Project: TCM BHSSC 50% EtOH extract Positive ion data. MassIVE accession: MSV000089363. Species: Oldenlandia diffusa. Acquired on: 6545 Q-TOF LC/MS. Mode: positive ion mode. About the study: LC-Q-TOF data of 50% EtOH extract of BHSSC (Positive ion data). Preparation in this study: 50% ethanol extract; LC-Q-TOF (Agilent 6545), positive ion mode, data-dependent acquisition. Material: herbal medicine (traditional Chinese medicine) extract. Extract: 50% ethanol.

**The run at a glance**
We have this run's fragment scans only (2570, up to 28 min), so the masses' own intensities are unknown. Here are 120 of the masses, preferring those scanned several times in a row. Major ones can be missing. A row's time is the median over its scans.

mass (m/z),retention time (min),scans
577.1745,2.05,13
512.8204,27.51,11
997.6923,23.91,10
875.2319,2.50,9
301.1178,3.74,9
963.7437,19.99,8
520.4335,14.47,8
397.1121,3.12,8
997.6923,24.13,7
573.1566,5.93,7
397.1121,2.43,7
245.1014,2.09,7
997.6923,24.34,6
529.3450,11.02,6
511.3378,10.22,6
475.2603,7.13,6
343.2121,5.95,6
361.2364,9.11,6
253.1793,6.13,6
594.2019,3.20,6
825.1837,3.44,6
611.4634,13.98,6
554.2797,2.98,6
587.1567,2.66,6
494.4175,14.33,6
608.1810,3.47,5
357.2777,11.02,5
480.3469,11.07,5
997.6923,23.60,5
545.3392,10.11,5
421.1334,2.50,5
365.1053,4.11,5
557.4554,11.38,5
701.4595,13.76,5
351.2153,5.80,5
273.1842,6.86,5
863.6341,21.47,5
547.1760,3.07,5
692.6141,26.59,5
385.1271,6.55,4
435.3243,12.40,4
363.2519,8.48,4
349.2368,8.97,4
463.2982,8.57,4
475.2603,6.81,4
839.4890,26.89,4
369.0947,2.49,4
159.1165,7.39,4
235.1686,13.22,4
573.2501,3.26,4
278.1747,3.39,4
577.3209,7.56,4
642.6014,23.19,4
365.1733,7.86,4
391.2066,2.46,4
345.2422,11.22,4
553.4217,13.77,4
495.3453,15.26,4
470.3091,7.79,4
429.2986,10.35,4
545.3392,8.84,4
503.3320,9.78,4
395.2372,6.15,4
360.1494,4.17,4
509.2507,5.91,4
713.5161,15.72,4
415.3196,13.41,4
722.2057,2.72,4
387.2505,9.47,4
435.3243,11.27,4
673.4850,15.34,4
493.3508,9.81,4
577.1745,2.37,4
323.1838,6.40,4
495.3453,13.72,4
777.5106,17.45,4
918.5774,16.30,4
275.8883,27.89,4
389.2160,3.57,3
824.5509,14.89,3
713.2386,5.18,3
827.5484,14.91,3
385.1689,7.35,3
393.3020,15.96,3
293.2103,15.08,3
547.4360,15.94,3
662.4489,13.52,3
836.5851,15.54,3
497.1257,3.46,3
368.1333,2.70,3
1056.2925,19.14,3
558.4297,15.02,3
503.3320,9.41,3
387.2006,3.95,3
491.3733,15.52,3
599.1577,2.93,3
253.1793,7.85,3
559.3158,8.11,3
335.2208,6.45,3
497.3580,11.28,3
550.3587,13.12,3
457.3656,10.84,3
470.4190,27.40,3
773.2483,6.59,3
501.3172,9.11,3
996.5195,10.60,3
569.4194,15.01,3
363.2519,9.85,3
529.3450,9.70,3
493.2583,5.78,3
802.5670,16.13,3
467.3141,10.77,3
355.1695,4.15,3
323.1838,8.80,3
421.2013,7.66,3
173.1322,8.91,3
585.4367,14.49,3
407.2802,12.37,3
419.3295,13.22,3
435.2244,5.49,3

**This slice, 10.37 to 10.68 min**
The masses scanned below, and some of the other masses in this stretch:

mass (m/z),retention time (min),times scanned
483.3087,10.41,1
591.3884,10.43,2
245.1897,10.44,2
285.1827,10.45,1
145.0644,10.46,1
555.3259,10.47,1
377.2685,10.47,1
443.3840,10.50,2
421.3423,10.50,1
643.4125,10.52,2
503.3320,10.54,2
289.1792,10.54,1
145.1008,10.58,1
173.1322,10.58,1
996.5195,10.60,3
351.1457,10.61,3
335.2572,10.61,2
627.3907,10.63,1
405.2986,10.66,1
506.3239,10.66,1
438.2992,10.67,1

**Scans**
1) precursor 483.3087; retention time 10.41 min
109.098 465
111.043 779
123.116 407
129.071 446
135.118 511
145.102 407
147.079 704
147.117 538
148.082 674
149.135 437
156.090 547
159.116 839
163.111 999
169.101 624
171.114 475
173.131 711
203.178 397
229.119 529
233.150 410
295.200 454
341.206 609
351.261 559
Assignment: Small ions: 169.101 C13H13+, 159.116 C12H15+, 147.117 C11H15+, 145.102 C11H13+, 123.116 C9H15+. No formula scored well. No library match.

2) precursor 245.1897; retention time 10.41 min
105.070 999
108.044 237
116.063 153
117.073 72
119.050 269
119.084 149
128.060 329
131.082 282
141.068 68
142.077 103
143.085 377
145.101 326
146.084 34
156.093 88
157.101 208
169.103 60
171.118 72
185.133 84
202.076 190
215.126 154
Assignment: The ion is C17H25O+. Confidence 0.93.
Peak formulas, by exact mass:
105.070 = C8H9+
119.050 = C8H7O+
119.084 = C9H11+
143.085 = C11H11+
145.101 = C11H13+
157.101 = C12H13+
185.133 = C14H17+

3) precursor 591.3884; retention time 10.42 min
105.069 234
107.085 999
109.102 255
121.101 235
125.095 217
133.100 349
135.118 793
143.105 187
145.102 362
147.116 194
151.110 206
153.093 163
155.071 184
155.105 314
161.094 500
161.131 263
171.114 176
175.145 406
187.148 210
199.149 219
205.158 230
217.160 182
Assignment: Ion formula probably C34H55O8+. Confidence 0.87.
Peak formulas, by exact mass:
105.069 = C8H9+
107.085 = C8H11+
109.102 = C8H13+
121.101 = C9H13+
125.095 = C8H13O+
133.100 = C10H13+
143.105 = C8H15O2+
145.102 = C11H13+
147.116 = C11H15+
151.110 = C10H15O+
155.105 = C9H15O2+
161.131 = C12H17+
187.148 = C14H19+
199.149 = C15H19+
205.158 = C14H21O+
217.160 = C15H21O+

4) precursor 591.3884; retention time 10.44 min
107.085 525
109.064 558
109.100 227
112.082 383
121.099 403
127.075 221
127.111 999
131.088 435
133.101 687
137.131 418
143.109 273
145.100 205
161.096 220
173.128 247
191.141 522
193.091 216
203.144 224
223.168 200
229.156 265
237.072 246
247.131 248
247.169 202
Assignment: Ion formula probably C34H55O8+. Confidence 0.76.
Peak formulas, by exact mass:
107.085 = C8H11+
109.064 = C7H9O+
109.100 = C8H13+
121.099 = C9H13+
127.075 = C7H11O2+
127.111 = C8H15O+
133.101 = C10H13+
137.131 = C10H17+
145.100 = C11H13+
161.096 = C11H13O+
191.141 = C13H19O+
203.144 = C14H19O+
223.168 = C14H23O2+
229.156 = C16H21O+
247.131 = C15H19O3+
247.169 = C16H23O2+

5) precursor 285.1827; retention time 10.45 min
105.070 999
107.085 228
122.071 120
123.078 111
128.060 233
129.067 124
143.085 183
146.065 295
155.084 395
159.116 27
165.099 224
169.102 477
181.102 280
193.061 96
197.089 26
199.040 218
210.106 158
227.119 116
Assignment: The ion is C17H26NaO2+. Another ion of the same compound would help confirm this. Confidence 0.98.
Peak formulas, by exact mass:
105.070 = C8H9+
107.085 = C8H11+
123.078 = C6H12NaO+
143.085 = C11H11+
155.084 = C12H11+

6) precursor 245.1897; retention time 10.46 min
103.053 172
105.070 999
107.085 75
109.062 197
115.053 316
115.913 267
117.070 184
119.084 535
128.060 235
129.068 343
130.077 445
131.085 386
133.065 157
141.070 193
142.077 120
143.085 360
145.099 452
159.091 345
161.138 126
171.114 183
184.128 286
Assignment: Ion C17H25O+, likely [M+H]+ of C17H24O; structure open. Confidence 0.82.
Peak formulas, by exact mass:
103.053 = C8H7+
105.070 = C8H9+
107.085 = C8H11+
115.053 = C9H7+
117.070 = C9H9+
119.084 = C9H11+
131.085 = C10H11+
133.065 = C9H9O+
143.085 = C11H11+

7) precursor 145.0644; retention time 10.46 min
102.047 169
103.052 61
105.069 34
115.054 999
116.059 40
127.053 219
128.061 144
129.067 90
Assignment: Ion C10H9O+, likely [M+H]+ of C10H8O; structure open. Confidence 0.87.
Peak formulas, by exact mass:
115.054 = C9H7+
127.053 = C10H7+

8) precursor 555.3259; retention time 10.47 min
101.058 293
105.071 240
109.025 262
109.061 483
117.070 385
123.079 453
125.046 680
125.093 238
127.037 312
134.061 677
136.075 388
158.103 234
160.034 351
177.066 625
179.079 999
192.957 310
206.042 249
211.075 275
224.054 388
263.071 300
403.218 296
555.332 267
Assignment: Small ions: 117.070 C9H9+. No formula scored well. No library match.

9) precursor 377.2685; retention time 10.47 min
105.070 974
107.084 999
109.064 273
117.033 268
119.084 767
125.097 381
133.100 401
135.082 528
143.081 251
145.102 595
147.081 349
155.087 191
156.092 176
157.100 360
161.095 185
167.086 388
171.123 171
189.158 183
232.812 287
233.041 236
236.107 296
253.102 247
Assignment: The ion is C23H37O4+. Confidence 0.97.
Peak formulas, by exact mass:
105.070 = C8H9+
107.084 = C8H11+
109.064 = C7H9O+
117.033 = C8H5O+
119.084 = C9H11+
125.097 = C8H13O+
133.100 = C10H13+
145.102 = C11H13+
147.081 = C10H11O+
157.100 = C12H13+
161.095 = C11H13O+
167.086 = C13H11+

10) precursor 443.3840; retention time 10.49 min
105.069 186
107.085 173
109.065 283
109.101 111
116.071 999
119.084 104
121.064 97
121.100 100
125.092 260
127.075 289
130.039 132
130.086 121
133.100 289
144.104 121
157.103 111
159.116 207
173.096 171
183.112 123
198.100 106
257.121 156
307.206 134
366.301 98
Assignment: Small ions: 159.116 C12H15+, 133.100 C10H13+, 116.071 C5H10NO2+, 109.101 C8H13+, 107.085 C8H11+, 105.069 C8H9+. Ranked ion formulas (unconfirmed): C25H51N2O4+, score 0.43. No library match.

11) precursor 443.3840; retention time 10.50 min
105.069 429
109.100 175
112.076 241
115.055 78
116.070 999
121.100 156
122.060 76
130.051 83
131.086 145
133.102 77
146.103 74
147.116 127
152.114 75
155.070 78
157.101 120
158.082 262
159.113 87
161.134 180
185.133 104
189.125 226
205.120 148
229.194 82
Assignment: Ranked ion formulas (unconfirmed): C25H51N2O4+, score 0.62. Top candidate: [M+H]+ of C25H50N2O4. Under C25H51N2O4+: assigned ions: 229.194 C17H25+, 189.125 C13H17O+, 185.133 C14H17+, 159.113 C7H15N2O2+, 157.101 C12H13+, 155.070 C8H11O3+, 147.116 C11H15+, 131.086 C10H11+, 122.060 C7H8NO+, 121.100 C9H13+, 116.070 C5H10NO2+, 112.076 C6H10NO+, 109.100 C8H13+, 105.069 C8H9+. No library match.

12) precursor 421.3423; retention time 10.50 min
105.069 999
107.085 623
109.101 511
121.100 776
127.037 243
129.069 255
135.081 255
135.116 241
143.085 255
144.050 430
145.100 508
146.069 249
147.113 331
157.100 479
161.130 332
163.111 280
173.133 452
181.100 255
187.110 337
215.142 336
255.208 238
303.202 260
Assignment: Ranked ion formulas (unconfirmed): C25H45N2O3+, score 0.54. Top candidate: [M+H]+ of C25H44N2O3. Under C25H45N2O3+: peaks explained: 215.142 C15H19O+, 187.110 C13H15O+, 181.100 C14H13+, 173.133 C13H17+, 163.111 C11H15O+, 161.130 C12H17+, 157.100 C12H13+, 147.113 C6H15N2O2+, 145.100 C11H13+, 143.085 C11H11+, 135.116 C10H15+, 135.081 C9H11O+, 129.069 C10H9+, 121.100 C9H13+, 109.101 C8H13+, 107.085 C8H11+, 105.069 C8H9+. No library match.

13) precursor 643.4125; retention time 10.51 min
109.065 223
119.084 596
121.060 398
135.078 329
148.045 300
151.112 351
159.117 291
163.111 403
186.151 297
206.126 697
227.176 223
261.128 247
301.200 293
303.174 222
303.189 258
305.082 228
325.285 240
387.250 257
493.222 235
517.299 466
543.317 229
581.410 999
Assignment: Small ions: 159.117 C12H15+, 151.112 C10H15O+, 109.065 C7H9O+. No formula scored well. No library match.

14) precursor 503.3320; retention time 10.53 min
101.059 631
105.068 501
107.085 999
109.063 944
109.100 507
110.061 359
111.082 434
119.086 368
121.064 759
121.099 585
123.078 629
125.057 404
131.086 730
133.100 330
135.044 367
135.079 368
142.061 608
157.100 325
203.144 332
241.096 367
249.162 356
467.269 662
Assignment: Small ions: 133.100 C10H13+, 131.086 C10H11+, 119.086 C9H11+, 107.085 C8H11+. Ranked ion formulas (unconfirmed): C28H48NaO6+, score 0.09. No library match.

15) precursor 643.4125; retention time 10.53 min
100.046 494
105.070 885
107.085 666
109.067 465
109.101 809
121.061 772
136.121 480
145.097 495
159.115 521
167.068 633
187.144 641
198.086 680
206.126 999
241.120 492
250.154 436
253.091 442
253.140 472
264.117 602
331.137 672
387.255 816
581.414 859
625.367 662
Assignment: Small ions: 109.101 C8H13+, 105.070 C8H9+. No formula scored well. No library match.

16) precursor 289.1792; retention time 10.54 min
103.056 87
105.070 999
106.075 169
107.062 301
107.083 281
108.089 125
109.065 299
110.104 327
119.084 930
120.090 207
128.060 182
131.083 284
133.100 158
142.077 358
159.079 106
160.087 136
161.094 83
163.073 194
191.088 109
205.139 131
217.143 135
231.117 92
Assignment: Ion formula probably C18H25O3+. Confidence 0.81.
Peak formulas, by exact mass:
105.070 = C8H9+
109.065 = C7H9O+
119.084 = C9H11+
133.100 = C10H13+
159.079 = C11H11O+
161.094 = C11H13O+

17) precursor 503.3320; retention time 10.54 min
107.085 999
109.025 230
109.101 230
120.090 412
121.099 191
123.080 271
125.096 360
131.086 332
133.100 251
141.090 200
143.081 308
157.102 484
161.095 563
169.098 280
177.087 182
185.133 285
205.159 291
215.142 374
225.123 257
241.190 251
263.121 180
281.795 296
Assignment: Small ions: 157.102 C12H13+, 133.100 C10H13+, 131.086 C10H11+, 109.101 C8H13+. Ranked ion formulas (unconfirmed): C25H47N2O8+, score 0.18. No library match.

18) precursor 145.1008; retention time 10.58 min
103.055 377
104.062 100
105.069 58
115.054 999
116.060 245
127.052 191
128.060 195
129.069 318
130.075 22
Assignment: The ion is C11H13+. Confidence 0.98.
Peak formulas, by exact mass:
103.055 = C8H7+
105.069 = C8H9+
115.054 = C9H7+
129.069 = C10H9+

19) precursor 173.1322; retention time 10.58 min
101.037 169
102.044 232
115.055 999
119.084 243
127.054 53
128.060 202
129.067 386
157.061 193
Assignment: Ion formula probably C13H17+.

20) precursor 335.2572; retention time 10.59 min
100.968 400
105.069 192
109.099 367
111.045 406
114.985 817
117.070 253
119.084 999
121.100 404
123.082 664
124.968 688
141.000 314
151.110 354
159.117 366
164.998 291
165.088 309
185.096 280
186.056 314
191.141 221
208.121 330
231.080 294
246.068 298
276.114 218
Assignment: Ion formula probably C21H35O3+. Some main peaks are unassigned, so the spectrum may be mixed.

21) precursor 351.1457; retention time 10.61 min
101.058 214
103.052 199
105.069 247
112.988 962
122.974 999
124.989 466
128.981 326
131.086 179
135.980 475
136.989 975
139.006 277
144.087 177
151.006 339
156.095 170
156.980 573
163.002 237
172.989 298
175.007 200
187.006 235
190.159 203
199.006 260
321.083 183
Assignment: Small ions: 131.086 C10H11+, 105.069 C8H9+. No formula scored well. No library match.

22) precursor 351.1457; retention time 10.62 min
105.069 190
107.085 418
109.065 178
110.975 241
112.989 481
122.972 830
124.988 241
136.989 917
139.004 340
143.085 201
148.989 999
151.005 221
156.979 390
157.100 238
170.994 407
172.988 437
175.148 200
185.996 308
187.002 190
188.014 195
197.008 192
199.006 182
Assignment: Small ions: 107.085 C8H11+, 105.069 C8H9+. Ranked ion formulas (unconfirmed): C17H24N2O4P+, score 0.18. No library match.

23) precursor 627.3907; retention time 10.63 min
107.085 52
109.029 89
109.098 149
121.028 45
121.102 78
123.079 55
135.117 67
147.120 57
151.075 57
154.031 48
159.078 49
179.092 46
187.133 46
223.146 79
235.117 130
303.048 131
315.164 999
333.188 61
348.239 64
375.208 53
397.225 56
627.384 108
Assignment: Small ions: 135.117 C10H15+, 109.029 C6H5O2+, 107.085 C8H11+. No formula scored well. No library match.

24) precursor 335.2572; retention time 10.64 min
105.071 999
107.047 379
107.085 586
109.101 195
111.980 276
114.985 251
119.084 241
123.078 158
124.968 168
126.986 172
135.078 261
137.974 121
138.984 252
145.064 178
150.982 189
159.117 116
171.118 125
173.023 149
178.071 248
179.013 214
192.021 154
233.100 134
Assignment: Ion formula probably C21H35O3+.

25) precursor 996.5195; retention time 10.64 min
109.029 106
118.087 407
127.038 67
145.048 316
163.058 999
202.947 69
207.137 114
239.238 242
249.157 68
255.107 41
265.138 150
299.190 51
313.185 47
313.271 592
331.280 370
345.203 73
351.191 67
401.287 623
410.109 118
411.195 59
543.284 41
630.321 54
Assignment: Small ions: 118.087 C5H12NO2+, 109.029 C6H5O2+. No formula scored well. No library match.

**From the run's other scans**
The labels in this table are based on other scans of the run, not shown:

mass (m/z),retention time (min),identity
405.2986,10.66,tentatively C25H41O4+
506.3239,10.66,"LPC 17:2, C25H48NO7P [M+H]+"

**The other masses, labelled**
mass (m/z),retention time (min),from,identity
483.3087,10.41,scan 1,no label
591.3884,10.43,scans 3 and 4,tentatively C34H55O8+
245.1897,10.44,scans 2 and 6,probably C17H24O [M+H]+
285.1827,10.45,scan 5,probably C17H26NaO2+
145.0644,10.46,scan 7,probably C10H8O [M+H]+
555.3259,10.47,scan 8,no label
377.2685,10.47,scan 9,C23H37O4+
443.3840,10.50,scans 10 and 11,no label
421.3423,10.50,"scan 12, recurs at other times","no label (perhaps background, or a peak's tail)"
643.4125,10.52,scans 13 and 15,no label
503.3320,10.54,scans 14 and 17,no label
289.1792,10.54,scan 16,tentatively C18H25O3+
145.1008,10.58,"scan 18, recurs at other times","C11H13+ (perhaps background, or a peak's tail)"
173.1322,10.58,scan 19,tentatively C13H17+
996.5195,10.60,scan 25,no label
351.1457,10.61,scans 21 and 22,no label
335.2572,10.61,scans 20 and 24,tentatively C21H35O3+ (the spectrum may be mixed)
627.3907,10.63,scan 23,no label
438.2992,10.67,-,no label